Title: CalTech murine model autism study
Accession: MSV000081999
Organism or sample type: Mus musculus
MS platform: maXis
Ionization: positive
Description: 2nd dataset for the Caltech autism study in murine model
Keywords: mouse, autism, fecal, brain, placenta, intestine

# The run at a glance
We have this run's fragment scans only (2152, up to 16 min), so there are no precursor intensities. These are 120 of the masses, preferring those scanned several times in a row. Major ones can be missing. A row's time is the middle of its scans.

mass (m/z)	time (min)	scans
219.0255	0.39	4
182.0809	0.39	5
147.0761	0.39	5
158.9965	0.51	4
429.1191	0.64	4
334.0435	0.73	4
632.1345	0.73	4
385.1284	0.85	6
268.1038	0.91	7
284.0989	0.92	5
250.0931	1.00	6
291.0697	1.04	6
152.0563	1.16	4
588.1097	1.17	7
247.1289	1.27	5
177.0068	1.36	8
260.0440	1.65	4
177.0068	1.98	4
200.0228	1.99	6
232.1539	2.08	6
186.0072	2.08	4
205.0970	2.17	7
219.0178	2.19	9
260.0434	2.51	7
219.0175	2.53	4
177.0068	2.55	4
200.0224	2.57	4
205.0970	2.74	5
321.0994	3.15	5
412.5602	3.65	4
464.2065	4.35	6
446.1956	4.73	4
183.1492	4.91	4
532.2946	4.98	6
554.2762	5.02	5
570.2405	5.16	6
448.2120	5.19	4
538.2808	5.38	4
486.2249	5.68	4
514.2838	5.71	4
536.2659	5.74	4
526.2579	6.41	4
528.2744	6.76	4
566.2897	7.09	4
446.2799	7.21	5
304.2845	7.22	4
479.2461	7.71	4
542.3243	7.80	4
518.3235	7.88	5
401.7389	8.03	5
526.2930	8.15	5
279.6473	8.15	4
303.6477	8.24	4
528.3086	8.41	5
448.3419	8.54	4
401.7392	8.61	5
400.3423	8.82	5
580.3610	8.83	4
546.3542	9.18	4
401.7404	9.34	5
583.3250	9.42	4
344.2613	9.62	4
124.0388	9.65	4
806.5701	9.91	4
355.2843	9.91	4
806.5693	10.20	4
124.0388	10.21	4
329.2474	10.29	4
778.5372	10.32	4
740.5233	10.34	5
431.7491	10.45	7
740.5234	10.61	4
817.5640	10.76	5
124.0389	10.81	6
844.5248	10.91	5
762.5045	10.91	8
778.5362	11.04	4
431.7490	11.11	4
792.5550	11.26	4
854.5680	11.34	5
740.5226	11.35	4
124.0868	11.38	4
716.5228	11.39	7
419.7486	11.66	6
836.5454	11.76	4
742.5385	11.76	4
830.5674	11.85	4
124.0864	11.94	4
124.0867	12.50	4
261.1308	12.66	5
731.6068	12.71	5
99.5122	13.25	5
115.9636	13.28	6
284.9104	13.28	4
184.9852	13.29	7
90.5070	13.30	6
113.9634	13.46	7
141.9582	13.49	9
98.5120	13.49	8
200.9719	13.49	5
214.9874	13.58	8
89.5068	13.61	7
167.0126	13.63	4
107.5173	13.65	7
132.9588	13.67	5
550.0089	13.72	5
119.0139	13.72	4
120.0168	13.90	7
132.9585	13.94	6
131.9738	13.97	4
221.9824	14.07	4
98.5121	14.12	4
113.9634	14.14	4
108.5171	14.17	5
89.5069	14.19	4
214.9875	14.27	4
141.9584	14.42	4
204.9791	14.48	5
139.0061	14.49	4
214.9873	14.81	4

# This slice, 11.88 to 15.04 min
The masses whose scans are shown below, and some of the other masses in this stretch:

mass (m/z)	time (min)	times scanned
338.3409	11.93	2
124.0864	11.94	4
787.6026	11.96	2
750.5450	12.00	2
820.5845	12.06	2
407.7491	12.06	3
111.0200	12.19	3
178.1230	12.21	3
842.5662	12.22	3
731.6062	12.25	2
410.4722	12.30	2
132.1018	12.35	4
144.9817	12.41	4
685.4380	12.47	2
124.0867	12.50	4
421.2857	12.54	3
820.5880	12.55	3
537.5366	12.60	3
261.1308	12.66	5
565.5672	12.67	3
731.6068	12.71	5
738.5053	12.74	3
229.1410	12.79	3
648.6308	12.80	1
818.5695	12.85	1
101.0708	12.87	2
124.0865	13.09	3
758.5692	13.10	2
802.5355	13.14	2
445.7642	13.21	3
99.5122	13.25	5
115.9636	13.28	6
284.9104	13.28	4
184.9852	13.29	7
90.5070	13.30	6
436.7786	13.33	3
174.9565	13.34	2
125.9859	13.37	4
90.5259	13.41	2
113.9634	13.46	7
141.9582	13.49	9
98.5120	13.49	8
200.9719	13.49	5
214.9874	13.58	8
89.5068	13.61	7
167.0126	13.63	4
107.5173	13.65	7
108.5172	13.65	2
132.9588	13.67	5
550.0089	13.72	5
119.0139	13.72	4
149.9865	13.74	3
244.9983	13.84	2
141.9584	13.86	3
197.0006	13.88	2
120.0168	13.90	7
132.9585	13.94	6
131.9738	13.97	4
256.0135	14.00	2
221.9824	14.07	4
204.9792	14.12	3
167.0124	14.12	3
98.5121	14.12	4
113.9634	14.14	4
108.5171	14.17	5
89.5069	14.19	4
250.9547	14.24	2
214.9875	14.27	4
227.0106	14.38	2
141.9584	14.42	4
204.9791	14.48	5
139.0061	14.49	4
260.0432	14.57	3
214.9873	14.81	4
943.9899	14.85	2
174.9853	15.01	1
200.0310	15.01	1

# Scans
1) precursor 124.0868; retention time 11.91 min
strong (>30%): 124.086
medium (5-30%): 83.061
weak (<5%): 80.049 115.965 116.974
Best ion formula, uncertain: C6H10N3+. This scan alone may not settle the call.

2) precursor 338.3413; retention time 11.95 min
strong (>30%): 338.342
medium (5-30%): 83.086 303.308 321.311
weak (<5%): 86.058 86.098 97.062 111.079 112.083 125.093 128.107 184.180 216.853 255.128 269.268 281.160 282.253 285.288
Composition C22H44NO+; not identified further.

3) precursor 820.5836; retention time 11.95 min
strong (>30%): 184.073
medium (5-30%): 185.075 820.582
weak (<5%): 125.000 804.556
Composition C47H83NO8P+; not identified further. Confidence 0.99. Likely class: Glycerophospholipids.

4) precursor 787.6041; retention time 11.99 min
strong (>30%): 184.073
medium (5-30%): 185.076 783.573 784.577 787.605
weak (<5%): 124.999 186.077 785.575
Composition C44H85NO8P+; not identified further. Confidence 0.93. Likely class: Glycerophospholipids. What was isolated is the M+1 isotope of that ion.

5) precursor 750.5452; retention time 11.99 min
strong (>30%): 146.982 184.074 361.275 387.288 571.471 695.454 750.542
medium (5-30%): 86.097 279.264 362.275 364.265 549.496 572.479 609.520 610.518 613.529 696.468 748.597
Best ion formula, uncertain: C43H77NO7P+. Confidence 0.75.

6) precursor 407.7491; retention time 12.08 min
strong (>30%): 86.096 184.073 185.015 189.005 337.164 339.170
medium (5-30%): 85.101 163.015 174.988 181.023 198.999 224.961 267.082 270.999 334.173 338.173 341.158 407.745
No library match. Formula: undetermined.

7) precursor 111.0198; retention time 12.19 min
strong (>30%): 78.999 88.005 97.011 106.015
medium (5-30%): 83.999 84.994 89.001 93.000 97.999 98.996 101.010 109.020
Best ion formula, uncertain: C2H8O3P+. This scan alone may not settle the call. Much of the strong signal is not assigned to this ion.

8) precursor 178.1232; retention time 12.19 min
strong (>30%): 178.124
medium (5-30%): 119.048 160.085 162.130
Best ion formula, uncertain: C11H16NO+. This scan alone may not settle the call.

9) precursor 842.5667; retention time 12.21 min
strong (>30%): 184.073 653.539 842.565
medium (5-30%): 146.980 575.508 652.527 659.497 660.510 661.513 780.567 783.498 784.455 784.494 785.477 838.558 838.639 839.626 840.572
Fragments: 780.567 C46H80NNaO5P+, 146.980 C2H5NaO4P+. Best ion formula, uncertain: C47H82NNaO8P+. Confidence 0.75.

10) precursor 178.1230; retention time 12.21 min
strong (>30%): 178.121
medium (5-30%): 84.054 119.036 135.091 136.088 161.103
Best ion formula, uncertain: C11H16NO+.

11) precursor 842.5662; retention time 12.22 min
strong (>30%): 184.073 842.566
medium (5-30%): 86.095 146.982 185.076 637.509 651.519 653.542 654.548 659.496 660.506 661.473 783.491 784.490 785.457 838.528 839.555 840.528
Best ion formula, uncertain: C47H82NNaO8P+. Confidence 0.75. Likely class: Glycerophospholipids.

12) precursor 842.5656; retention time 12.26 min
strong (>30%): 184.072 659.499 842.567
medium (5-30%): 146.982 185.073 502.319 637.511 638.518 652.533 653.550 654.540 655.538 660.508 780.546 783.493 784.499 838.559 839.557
Fragment formulas: 783.493 C44H73NaO8P+, 146.982 C2H5NaO4P+. Best ion formula, uncertain: C47H82NNaO8P+. Confidence 0.75. Likely class: Glycerophospholipids.

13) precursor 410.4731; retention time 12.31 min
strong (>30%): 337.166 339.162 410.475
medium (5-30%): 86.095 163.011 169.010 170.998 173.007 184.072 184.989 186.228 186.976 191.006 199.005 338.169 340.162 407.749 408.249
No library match. Formula: undetermined.

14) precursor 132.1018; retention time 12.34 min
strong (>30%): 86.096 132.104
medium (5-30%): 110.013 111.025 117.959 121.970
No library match. Candidate ion formulas, none certain: C6H14NO2+, score 0.25. Mass differences fit CH2O2 to 86.096.

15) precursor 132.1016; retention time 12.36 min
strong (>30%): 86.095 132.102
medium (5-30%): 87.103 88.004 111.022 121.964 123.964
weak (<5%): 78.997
[M+H]+ of C6H13NO2; a weak lead is Leucine, CC(C)CC(N)C(=O)O or something close to it. Confidence 0.59. Likely class: Carboxylic acids and derivatives. This scan alone may not settle the call.

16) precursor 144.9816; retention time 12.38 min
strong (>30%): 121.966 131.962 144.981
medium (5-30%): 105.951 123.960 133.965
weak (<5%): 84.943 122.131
Reads as inorganic or metal-containing ion. Confidence 0.80.

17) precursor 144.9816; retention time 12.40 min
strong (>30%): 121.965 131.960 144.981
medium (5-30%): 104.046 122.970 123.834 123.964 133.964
Reads as inorganic or metal-containing ion. Confidence 0.80.

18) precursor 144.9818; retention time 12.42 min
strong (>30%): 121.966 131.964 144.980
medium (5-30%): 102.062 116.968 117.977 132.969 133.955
Reads as inorganic or metal-containing ion. Confidence 0.80.

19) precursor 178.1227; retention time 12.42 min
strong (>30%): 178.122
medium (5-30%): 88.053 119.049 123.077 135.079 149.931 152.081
Best ion formula, uncertain: C11H16NO+.

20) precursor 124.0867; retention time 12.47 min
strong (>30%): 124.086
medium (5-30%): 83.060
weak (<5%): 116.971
Composition C6H10N3+; not identified further. This scan alone may not settle the call. Confidence 0.98.

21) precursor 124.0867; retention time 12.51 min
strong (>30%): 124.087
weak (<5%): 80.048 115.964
Best ion formula, uncertain: C6H10N3+. This scan alone may not settle the call.

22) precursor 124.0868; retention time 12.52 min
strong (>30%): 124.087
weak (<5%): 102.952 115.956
Composition C6H10N3+; not identified further. This scan alone may not settle the call.

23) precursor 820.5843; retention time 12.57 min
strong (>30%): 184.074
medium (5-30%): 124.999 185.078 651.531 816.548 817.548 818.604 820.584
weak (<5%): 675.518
Assigned ions: 184.074 C5H15NO4P+, 124.999 C2H6O4P+. Composition C47H83NO8P+; not identified further. Confidence 0.97. Likely class: Glycerophospholipids.

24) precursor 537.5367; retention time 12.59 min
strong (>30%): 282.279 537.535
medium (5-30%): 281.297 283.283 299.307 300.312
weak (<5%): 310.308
Fragments: 299.307 C18H39N2O+, 282.279 C18H36NO+. [M+H]+ of C34H68N2O2; a weak lead is N-[2-(hexadecanoylamino)ethyl]hexadecanamide, CCCCCCCCCCCCCCCC(=O)NCCNC(=O)CCCCCCCCCCCCCCC or something close to it. Confidence 0.51.
Possible structures for C34H68N2O2 [M+H]+ (probability): N-[2-(hexadecanoylamino)ethyl]hexadecanamide, CCCCCCCCCCCCCCCC(=O)NCCNC(=O)CCCCCCCCCCCCCCC (0.49) | other (0.51)

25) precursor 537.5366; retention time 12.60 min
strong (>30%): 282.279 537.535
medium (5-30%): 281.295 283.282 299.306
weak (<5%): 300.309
Assigned product ions: 299.306 C18H39N2O+, 282.279 C18H36NO+, 281.295 C18H37N2+. [M+H]+ of C34H68N2O2; a weak lead is N-[2-(hexadecanoylamino)ethyl]hexadecanamide, CCCCCCCCCCCCCCCC(=O)NCCNC(=O)CCCCCCCCCCCCCCC or something close to it. Confidence 0.51. Likely class: Fatty Acyls.
Possible structures for C34H68N2O2 [M+H]+ (probability): N-[2-(hexadecanoylamino)ethyl]hexadecanamide, CCCCCCCCCCCCCCCC(=O)NCCNC(=O)CCCCCCCCCCCCCCC (0.49) | other (0.51)

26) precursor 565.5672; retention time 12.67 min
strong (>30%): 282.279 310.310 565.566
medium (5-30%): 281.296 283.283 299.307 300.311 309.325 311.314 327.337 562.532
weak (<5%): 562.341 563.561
Assigned product ions: 310.310 C20H40NO+, 282.279 C18H36NO+. [M+H]+ of C36H72N2O2; a weak lead is N-[2-(hexadecanoylamino)ethyl]octadecanamide, CCCCCCCCCCCCCCCCCC(=O)NCCNC(=O)CCCCCCCCCCCCCCC or something close to it. Confidence 0.55.

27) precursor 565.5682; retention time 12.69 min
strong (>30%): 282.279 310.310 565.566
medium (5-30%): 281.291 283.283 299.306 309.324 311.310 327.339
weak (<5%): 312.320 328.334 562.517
[M+H]+ of C36H72N2O2; probably N-[2-(hexadecanoylamino)ethyl]octadecanamide, CCCCCCCCCCCCCCCCCC(=O)NCCNC(=O)CCCCCCCCCCCCCCC or a near isomer. Confidence 0.74. Likely class: Fatty Acyls. This scan alone may not settle the call.

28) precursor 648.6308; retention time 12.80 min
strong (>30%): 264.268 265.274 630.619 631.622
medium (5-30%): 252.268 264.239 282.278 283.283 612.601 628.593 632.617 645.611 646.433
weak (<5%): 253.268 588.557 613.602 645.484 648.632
Fragments: 630.619 C42H80NO2+, 264.268 C18H34N+. Level 3: Cer 18:1;O2/24:1 | C42H81NO3 | [M+H]+.

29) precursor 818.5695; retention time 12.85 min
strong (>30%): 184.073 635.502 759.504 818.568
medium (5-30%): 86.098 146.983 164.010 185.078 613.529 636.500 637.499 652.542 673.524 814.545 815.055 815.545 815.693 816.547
Fragment formulas: 636.500 C41H66NO4+, 613.529 C37H74O4P+, 184.073 C5H15NO4P+, 164.010 C4H7NO4P+, 146.983 C4H4O4P+. Best ion formula, uncertain: C47H81NO8P+.

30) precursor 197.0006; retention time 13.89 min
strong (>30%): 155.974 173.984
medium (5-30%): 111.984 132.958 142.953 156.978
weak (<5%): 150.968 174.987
Reads as inorganic or metal-containing ion. Confidence 0.80.

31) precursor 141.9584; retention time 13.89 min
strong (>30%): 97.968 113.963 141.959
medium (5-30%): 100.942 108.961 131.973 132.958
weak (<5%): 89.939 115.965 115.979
Reads as inorganic or metal-containing ion. Confidence 0.80.

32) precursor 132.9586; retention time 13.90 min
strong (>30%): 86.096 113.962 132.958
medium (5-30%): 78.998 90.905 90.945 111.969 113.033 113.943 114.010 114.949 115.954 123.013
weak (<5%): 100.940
Likely iron adduct ion: FeC2H5O3+. This scan alone may not settle the call. Confidence 0.95.

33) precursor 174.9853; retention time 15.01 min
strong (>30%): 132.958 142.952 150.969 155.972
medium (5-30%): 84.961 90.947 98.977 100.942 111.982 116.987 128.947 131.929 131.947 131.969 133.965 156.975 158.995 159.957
Reads as inorganic or metal-containing ion. Confidence 0.80.

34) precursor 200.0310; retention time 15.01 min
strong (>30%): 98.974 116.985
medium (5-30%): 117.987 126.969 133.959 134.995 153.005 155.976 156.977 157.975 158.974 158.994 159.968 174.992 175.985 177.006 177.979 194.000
Reads as inorganic or metal-containing ion. Confidence 0.80.

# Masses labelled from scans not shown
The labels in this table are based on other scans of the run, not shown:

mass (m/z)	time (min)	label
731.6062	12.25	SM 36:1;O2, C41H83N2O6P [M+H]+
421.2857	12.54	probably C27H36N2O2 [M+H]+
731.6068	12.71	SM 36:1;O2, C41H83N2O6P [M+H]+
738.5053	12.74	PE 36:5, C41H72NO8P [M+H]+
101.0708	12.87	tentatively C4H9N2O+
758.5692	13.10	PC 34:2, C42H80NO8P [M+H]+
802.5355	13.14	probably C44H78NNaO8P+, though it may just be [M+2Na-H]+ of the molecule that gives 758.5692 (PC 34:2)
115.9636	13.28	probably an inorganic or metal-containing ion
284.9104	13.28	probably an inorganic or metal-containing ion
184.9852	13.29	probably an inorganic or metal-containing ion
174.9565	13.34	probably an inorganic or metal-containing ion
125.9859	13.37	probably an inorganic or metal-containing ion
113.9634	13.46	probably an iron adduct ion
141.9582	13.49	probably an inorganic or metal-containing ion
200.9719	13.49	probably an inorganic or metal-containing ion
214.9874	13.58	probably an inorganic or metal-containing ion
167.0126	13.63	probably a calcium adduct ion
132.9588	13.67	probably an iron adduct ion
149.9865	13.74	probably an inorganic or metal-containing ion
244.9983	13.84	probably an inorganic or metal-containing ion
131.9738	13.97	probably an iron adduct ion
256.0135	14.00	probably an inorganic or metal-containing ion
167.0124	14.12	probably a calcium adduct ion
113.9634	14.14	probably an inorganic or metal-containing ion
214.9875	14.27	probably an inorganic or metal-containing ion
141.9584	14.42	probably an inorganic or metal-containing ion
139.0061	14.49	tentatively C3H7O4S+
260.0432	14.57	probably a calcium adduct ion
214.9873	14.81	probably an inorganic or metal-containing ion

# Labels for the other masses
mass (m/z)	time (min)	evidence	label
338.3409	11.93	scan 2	probably C22H44NO+
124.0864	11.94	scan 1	tentatively C6H10N3+
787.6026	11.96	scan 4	perhaps an isotope peak of C44H85NO8P+
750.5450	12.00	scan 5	tentatively C43H77NO7P+
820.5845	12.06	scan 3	C47H83NO8P+
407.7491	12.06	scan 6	unlabelled
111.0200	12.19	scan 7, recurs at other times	tentatively C2H8O3P+ (the spectrum may be mixed) (perhaps background, or a peak's tail)
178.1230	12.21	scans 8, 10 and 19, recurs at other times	tentatively C11H16NO+ (perhaps background, or a peak's tail)
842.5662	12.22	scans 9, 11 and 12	tentatively C47H82NNaO8P+
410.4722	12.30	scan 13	unlabelled
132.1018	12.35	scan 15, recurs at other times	tentatively Leucine or an isomer, C6H13NO2 [M+H]+ (perhaps background, or a peak's tail)
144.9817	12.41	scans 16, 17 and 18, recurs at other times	probably an inorganic or metal-containing ion (perhaps background, or a peak's tail)
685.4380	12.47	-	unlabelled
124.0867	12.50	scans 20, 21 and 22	probably C6H10N3+
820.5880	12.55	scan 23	C47H83NO8P+
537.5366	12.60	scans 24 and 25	tentatively N-[2-(hexadecanoylamino)ethyl]hexadecanamide or an isomer, C34H68N2O2 [M+H]+, usually a lab contaminant
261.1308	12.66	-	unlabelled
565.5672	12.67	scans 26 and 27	likely N-[2-(hexadecanoylamino)ethyl]octadecanamide or an isomer, C36H72N2O2 [M+H]+, usually a lab contaminant
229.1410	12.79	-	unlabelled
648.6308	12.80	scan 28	Cer 18:1;O2/24:1, C42H81NO3 [M+H]+
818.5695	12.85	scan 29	tentatively C47H81NO8P+
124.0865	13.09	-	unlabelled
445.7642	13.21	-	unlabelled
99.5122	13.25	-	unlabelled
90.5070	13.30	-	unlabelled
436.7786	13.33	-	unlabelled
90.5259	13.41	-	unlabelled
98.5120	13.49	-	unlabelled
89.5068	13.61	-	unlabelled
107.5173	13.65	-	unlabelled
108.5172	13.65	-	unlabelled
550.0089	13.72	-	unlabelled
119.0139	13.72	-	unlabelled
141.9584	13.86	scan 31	probably an inorganic or metal-containing ion
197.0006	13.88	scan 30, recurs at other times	probably an inorganic or metal-containing ion (perhaps background, or a peak's tail)
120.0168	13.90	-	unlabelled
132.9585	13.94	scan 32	probably an iron adduct ion
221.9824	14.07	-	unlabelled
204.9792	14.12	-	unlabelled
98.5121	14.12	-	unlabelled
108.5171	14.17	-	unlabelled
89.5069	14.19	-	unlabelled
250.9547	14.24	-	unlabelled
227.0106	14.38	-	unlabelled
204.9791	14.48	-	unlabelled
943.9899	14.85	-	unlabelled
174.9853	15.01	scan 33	probably an inorganic or metal-containing ion
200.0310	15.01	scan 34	probably an inorganic or metal-containing ion